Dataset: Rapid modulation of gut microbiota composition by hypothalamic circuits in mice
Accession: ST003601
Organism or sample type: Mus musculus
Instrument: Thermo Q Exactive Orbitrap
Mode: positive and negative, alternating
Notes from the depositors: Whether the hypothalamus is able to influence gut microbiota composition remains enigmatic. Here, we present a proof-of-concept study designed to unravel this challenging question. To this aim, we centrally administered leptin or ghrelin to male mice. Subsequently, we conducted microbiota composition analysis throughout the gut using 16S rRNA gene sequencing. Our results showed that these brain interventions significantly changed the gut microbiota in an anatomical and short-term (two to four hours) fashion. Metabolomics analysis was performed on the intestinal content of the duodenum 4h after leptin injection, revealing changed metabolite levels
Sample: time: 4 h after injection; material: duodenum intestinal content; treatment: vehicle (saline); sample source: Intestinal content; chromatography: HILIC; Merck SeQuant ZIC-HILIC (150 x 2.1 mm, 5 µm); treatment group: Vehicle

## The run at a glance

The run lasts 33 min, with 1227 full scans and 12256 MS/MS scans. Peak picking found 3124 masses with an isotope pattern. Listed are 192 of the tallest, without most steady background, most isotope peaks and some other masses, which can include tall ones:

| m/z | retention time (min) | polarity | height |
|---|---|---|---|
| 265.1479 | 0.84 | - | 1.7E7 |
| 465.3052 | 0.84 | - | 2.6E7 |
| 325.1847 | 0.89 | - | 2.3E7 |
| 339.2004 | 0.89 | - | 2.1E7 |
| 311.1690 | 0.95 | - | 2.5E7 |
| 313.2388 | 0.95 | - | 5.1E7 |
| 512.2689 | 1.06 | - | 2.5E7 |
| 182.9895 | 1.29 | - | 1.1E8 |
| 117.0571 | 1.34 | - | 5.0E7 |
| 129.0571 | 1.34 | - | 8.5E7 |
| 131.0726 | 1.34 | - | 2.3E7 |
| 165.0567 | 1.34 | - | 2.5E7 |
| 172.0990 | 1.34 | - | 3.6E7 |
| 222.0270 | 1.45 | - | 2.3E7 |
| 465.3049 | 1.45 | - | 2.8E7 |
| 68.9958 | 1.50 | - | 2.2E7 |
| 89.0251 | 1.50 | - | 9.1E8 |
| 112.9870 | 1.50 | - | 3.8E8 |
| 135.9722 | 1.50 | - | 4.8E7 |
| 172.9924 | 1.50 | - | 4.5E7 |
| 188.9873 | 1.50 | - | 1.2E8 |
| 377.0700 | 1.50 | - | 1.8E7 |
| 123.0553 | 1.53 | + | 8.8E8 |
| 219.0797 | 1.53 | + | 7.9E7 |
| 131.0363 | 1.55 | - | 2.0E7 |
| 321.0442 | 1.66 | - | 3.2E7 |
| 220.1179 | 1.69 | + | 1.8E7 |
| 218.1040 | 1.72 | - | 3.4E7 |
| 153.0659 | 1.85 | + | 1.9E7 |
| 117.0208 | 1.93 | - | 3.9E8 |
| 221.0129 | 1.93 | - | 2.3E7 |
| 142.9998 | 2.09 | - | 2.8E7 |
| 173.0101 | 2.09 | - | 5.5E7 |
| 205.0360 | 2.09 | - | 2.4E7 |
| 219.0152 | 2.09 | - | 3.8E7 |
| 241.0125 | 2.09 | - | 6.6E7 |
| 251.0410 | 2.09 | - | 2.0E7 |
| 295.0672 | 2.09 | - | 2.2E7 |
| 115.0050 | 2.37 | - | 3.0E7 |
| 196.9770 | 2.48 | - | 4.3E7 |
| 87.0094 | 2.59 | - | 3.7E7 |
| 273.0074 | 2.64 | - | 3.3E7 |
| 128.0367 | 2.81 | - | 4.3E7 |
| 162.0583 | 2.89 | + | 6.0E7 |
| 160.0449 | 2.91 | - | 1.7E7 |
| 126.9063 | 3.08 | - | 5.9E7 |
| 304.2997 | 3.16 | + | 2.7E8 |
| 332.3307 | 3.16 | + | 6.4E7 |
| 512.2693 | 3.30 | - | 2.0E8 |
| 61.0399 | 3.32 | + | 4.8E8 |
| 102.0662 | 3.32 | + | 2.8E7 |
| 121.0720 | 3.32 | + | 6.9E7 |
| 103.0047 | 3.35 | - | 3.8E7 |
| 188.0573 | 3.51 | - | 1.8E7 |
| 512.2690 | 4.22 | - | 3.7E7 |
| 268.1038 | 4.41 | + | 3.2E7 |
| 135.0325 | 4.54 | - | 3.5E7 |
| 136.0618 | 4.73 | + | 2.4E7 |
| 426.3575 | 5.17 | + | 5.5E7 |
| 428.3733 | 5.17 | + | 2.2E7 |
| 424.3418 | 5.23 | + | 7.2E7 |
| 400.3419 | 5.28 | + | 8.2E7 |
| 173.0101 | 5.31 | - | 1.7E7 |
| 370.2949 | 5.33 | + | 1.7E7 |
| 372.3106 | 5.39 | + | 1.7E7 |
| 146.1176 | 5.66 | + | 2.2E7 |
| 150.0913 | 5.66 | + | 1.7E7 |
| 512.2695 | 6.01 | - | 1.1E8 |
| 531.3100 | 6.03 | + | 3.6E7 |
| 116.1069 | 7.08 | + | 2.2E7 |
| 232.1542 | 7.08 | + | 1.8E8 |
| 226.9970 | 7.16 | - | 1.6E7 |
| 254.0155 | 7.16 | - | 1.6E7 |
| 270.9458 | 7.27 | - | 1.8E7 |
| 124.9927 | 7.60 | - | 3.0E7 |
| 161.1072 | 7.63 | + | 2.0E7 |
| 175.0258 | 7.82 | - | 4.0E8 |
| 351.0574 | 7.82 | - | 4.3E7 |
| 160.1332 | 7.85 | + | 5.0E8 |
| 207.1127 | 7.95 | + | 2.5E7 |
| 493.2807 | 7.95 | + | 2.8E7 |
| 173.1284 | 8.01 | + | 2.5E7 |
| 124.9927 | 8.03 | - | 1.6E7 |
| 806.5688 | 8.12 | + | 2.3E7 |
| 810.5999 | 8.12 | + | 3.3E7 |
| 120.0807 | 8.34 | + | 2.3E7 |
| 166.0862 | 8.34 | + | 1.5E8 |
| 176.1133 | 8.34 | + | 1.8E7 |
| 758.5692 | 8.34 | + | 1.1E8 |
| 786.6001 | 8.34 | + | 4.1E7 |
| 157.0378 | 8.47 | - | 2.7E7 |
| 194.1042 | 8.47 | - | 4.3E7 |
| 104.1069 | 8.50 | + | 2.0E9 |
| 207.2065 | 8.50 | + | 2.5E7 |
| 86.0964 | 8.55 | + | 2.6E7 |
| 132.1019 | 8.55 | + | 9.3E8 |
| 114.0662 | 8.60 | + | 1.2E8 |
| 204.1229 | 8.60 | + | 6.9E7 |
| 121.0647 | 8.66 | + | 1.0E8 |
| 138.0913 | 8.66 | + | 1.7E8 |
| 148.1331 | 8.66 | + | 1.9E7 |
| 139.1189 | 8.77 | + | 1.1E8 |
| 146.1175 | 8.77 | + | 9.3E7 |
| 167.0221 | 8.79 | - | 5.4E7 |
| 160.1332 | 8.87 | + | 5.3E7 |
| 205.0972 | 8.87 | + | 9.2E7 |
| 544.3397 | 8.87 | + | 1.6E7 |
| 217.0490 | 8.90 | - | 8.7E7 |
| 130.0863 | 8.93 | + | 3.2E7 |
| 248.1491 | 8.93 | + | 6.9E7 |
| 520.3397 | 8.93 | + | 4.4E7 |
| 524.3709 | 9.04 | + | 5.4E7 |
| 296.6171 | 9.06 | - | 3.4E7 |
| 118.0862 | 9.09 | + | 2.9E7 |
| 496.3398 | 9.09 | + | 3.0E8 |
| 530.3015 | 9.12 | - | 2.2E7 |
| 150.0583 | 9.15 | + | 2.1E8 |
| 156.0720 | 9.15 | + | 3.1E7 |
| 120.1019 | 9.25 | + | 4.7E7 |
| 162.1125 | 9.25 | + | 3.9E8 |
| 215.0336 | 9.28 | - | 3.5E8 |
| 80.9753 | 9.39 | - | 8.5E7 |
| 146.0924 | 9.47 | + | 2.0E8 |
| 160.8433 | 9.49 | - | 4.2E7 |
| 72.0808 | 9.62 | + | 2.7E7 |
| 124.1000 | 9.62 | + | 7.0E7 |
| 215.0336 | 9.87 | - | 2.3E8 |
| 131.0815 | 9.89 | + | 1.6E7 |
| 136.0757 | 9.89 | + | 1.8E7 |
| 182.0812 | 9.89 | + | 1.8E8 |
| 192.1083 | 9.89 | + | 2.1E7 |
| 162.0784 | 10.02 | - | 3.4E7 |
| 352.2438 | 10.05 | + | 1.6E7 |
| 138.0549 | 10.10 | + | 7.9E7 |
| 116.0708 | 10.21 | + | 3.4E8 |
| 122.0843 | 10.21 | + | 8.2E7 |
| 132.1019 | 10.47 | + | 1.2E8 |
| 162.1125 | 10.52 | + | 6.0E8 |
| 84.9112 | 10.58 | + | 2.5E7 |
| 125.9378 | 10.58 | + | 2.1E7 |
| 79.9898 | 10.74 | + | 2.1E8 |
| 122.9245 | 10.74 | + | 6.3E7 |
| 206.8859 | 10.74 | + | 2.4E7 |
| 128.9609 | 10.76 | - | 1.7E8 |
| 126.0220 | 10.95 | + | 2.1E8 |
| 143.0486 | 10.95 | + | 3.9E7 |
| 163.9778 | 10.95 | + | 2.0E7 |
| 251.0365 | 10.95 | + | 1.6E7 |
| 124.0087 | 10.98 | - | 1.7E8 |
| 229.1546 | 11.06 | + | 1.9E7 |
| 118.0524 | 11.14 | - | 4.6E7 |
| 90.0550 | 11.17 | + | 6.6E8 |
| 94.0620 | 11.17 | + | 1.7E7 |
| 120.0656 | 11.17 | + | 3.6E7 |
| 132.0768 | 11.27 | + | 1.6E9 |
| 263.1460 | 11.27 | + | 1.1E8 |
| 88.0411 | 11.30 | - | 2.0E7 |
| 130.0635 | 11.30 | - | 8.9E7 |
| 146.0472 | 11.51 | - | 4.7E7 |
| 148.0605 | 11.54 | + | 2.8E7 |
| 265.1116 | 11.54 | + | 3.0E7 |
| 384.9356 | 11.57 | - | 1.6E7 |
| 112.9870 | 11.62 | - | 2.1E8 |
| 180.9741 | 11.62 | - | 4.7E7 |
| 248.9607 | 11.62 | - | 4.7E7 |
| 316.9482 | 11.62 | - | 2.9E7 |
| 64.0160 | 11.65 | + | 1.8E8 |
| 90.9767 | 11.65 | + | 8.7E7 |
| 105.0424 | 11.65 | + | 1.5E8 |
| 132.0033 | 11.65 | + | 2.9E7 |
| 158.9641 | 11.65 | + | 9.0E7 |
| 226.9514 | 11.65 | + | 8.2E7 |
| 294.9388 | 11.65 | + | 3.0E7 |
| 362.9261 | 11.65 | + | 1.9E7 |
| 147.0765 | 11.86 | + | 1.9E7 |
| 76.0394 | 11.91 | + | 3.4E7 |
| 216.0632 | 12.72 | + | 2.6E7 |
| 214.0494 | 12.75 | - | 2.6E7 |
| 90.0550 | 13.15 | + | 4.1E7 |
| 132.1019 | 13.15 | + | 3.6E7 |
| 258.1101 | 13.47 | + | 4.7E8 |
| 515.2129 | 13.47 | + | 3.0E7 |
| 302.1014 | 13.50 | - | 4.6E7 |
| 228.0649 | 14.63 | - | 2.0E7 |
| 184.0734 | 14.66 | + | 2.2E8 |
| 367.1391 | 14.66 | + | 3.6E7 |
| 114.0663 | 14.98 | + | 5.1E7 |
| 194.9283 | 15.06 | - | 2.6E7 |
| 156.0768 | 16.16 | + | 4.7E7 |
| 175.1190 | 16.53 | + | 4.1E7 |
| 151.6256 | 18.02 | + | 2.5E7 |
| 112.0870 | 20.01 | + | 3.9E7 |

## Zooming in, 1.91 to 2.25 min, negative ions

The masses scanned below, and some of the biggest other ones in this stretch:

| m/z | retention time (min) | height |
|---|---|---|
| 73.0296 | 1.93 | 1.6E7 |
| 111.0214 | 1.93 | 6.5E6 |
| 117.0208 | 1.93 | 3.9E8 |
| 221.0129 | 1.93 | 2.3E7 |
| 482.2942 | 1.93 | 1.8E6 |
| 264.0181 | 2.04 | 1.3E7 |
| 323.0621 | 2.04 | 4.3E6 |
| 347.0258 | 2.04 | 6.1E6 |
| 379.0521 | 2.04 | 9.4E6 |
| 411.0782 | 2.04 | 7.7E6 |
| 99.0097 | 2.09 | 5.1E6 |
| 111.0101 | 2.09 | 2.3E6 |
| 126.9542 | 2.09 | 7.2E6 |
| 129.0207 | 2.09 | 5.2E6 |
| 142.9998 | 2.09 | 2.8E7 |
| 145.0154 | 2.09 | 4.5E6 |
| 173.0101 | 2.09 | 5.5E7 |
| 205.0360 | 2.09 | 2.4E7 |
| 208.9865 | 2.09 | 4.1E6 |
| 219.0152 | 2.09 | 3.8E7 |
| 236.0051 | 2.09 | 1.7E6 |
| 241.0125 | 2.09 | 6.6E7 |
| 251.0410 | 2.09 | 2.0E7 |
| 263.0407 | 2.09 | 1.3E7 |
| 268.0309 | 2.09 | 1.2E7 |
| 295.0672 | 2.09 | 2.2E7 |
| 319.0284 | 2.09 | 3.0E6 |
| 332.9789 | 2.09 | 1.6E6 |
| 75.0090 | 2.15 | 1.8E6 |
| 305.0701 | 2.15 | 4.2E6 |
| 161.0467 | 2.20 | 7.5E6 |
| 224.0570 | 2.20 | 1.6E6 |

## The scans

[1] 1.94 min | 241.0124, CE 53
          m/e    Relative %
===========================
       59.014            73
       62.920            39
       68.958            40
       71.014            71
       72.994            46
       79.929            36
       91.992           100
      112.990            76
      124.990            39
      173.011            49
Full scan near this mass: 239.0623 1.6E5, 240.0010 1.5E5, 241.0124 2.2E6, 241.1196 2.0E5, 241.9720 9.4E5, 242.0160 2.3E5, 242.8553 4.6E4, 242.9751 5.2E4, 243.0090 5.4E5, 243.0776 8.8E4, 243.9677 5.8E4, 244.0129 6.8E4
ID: Best ion formula, uncertain: C7H10ClO7-. This ion alone may not settle the call.

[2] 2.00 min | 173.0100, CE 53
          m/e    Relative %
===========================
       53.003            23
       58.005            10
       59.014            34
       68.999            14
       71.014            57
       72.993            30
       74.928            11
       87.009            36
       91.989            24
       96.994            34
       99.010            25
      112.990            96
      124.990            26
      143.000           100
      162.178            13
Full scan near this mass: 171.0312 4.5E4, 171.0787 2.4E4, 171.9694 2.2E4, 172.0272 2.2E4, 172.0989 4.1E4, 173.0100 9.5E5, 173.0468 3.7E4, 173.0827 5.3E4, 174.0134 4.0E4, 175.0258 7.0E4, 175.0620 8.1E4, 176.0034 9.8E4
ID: Composition C6H5O6-; not identified further.

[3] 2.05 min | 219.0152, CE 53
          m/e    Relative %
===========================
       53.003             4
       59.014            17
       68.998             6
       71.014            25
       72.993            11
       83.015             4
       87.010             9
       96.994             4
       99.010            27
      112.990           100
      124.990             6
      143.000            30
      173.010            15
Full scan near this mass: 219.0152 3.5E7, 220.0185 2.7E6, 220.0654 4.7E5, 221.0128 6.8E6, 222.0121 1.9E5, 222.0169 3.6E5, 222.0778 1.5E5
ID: Elutes with scan 2, and the two masses fit one molecule, C6H6O6, as [M-H]- there and [M+HCOO]- here. So this ion is probably C7H7O8-.

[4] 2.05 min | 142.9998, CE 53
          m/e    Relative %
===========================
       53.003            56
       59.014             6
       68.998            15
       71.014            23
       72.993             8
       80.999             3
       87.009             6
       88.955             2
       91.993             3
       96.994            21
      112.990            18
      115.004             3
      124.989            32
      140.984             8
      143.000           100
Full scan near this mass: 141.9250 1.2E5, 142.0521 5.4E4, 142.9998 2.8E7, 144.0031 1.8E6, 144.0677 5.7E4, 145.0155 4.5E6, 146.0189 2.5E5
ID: Losses from the precursor: H2O to 124.989, CH2O to 112.990, CH2O2 to 96.994. Fragments with one fitting formula: 87.009 C3H3O3-, 72.993 C2HO3-, 71.014 C3H3O2-. Formula: undetermined. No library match.

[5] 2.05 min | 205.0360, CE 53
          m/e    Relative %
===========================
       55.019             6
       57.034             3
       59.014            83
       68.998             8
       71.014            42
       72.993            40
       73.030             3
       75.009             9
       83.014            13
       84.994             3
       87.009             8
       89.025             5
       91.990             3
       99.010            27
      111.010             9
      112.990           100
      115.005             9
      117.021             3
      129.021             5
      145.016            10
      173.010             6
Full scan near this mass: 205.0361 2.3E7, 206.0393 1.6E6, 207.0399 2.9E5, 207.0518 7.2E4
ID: Appears at about the same time as scan 1, and together they fit one molecule, C7H10O7, as [M+Cl]- there and [M-H]- here. The ion is then C7H9O7-.
Fragment ions: m/z 55.019 C3H3O- | m/z 59.014 C2H3O2- | m/z 68.998 C3HO2- | m/z 71.014 C3H3O2- | m/z 72.993 C2HO3- | m/z 75.009 C2H3O3- | m/z 83.014 C4H3O2- | m/z 87.009 C3H3O3- | m/z 89.025 C3H5O3- | m/z 99.010 C4H3O3- | m/z 173.010 C6H5O6- loss of CH4O

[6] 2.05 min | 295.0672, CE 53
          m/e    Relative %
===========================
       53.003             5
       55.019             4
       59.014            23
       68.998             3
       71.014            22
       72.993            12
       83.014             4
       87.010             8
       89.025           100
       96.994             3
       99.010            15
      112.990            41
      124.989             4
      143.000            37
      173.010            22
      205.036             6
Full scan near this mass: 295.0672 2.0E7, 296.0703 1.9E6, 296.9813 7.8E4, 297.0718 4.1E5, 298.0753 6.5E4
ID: C10H15O10-; most likely C10H16O10 as [M-H]-. No structure assigned.
Fragment ions: m/z 53.003 C3HO- | m/z 59.014 C2H3O2- | m/z 71.014 C3H3O2- | m/z 72.993 C2HO3- | m/z 83.014 C4H3O2- | m/z 87.010 C3H3O3- | m/z 89.025 C3H5O3- | m/z 99.010 C4H3O3- | m/z 205.036 C7H9O7- loss of C3H6O3

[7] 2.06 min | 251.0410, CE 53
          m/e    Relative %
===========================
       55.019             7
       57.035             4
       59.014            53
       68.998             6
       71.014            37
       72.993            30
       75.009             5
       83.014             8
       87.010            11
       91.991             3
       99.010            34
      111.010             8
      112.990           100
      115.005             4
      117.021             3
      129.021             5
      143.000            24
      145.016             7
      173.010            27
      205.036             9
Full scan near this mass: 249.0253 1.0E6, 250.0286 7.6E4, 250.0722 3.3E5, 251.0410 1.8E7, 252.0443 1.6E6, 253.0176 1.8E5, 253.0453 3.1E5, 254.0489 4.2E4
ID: Comes out with scan 1, and the two masses fit one molecule, C7H10O7, as [M+Cl]- there and [M+HCOO]- here. The ion is then C8H11O9-.
Fragment ions: m/z 55.019 C3H3O- | m/z 59.014 C2H3O2- | m/z 68.998 C3HO2- | m/z 71.014 C3H3O2- | m/z 72.993 C2HO3- | m/z 75.009 C2H3O3- | m/z 83.014 C4H3O2- | m/z 87.010 C3H3O3- | m/z 99.010 C4H3O3- | m/z 173.010 C6H5O6- loss of C2H6O3 | m/z 205.036 C7H9O7- loss of CH2O2

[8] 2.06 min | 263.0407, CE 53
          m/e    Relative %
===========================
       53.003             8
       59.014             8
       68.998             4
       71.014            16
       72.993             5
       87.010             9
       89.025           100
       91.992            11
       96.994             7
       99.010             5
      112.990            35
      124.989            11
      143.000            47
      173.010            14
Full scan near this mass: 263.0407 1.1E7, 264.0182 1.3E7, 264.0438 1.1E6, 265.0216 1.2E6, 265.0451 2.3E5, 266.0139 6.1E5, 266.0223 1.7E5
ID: Fragments with one fitting formula: 72.993 C2HO3-, 71.014 C3H3O2-, 59.014 C2H3O2-. Formula: undetermined. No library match.

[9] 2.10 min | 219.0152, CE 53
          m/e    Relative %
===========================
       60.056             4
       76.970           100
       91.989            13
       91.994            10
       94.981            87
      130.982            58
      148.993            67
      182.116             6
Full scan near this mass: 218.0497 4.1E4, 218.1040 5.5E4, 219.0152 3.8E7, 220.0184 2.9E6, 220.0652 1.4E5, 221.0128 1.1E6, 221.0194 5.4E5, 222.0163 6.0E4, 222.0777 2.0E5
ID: Comes out with scan 2, and the two masses fit one molecule, C6H6O6, as [M-H]- there and [M+HCOO]- here. Without that clue: Reads as inorganic or metal-containing ion.

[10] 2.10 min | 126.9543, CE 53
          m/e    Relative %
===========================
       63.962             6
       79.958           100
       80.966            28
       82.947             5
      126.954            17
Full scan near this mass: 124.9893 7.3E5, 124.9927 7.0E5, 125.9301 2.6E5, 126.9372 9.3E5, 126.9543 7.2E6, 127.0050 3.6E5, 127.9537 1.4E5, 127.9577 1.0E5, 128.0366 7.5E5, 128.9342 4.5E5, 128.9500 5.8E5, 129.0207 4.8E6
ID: Reads as inorganic or metal-containing ion.

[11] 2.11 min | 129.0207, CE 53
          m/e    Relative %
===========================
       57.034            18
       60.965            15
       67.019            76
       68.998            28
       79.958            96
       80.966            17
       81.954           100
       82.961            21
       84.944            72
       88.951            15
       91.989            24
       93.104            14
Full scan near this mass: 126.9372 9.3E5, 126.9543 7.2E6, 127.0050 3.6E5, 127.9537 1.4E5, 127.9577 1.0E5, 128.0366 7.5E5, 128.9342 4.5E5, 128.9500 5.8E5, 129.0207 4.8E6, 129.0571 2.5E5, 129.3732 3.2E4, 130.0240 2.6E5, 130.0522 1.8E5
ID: Reads as inorganic or metal-containing ion. This scan alone may not settle the call.

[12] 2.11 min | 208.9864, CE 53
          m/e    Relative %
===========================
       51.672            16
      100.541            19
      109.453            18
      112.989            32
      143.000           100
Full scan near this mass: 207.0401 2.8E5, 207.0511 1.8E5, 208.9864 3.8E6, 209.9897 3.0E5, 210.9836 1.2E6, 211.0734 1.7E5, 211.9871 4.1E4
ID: Comes out with scan 2, and together they fit one molecule, C6H6O6, as [M-H]- there and [M+Cl]- here. So this ion is probably C6H6ClO6-.

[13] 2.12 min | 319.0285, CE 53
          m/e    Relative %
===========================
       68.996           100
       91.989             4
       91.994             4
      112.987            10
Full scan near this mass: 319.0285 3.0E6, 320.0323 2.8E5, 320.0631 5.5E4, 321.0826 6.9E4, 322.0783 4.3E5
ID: Comes out with scan 1, and together they fit one molecule, C7H10O7, as [M+Cl]- there and [M+CF3COO]- here. Without that clue: Best ion formula, uncertain: C9H12NaO11-. This ion alone may not settle the call.
Fragment ions: m/z 68.996 CH2NaO2-

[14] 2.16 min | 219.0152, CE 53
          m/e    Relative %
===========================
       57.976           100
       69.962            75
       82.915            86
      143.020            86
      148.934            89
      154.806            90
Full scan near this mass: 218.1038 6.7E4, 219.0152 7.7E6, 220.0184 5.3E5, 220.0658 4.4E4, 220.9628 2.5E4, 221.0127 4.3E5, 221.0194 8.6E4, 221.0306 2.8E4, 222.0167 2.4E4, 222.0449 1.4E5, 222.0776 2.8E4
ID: Comes out with scan 2, and together they fit one molecule, C6H6O6, as [M-H]- there and [M+HCOO]- here. From this scan alone: Reads as inorganic or metal-containing ion.

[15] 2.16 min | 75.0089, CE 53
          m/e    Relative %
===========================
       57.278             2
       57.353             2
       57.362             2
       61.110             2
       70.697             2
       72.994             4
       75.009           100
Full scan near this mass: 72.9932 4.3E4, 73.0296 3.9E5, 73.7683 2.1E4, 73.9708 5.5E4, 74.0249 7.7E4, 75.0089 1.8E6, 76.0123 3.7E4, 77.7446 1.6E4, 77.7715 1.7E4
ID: Composition C2H3O3-; not identified further. This scan alone may not settle the call.

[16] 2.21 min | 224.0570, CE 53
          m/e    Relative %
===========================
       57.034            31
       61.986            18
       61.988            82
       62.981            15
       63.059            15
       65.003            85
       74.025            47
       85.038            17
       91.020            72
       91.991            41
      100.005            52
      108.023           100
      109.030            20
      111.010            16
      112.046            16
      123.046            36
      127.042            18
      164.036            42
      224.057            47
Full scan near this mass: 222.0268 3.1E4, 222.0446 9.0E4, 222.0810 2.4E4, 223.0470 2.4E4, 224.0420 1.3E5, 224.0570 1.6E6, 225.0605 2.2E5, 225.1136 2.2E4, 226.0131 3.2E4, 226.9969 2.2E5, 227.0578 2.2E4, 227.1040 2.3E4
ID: Losses from the precursor: C2H4O2 to 164.036. Fragments with one fitting formula: 74.025 C2H4NO2-, 57.034 C3H5O-. Possible markers: 74.025 (glycinate). Formula: undetermined. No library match.

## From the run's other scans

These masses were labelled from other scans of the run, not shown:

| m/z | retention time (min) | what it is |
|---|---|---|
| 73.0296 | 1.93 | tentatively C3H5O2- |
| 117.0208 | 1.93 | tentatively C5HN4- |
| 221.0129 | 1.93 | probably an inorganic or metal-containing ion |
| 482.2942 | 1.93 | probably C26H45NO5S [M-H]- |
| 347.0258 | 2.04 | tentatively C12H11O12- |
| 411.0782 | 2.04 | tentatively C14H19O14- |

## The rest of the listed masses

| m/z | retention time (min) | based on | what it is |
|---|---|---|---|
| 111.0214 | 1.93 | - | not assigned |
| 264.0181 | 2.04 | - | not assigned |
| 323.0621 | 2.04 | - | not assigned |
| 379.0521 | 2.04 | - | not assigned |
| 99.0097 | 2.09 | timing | probably an in-source fragment of the molecule that gives 295.0672 (C10H16O10) |
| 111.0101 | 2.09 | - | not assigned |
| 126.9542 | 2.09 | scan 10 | probably an inorganic or metal-containing ion |
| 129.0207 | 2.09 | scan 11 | probably an inorganic or metal-containing ion |
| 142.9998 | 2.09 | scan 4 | not assigned |
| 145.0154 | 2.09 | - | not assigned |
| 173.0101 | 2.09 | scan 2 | probably C6H5O6-, which with 219.0152, 208.9865 and 236.0051 fits [M-H]- of C6H6O6 |
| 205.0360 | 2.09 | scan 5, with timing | probably [M-H]- of the molecule that gives 241.0125 (tentatively C7H10O7) |
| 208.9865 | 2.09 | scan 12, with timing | probably [M+Cl]- of the molecule that gives 173.0101 (C6H6O6) |
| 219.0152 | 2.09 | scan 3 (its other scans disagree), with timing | probably [M+HCOO]- of the molecule that gives 173.0101 (C6H6O6) |
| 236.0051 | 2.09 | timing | probably [M+NO3]- of the molecule that gives 173.0101 (C6H6O6) |
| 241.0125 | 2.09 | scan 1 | tentatively C7H10ClO7-, which with 205.0360, 251.0410 and 268.0309 fits [M+Cl]- of C7H10O7 |
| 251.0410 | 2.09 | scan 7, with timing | probably [M+HCOO]- of the molecule that gives 241.0125 (tentatively C7H10O7) |
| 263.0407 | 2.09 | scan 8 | not assigned |
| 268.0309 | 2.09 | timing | probably [M+NO3]- of the molecule that gives 241.0125 (tentatively C7H10O7) |
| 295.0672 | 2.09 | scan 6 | probably C10H16O10 [M-H]- |
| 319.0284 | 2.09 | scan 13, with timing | tentatively C9H12NaO11-, though it may just be [M+CF3COO]- of the molecule that gives 241.0125 (tentatively C7H10O7) |
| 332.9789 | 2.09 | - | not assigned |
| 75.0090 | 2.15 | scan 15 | probably C2H3O3- |
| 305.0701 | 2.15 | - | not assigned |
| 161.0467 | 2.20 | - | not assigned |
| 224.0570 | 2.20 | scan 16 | not assigned |

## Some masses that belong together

- At 2.09 min, 2 masses probably come from one molecule, C10H16O10: 295.0672 [M-H]- and 99.0097 fragment.
- At 2.09 min, 4 masses probably come from one molecule, C7H10O7: 241.0125 [M+Cl]-, 205.0360 [M-H]-, 251.0410 [M+HCOO]- and 268.0309 [M+NO3]-.
- At 2.09 min, 4 masses probably come from one molecule, C6H6O6: 173.0101 [M-H]-, 219.0152 [M+HCOO]-, 208.9865 [M+Cl]- and 236.0051 [M+NO3]-.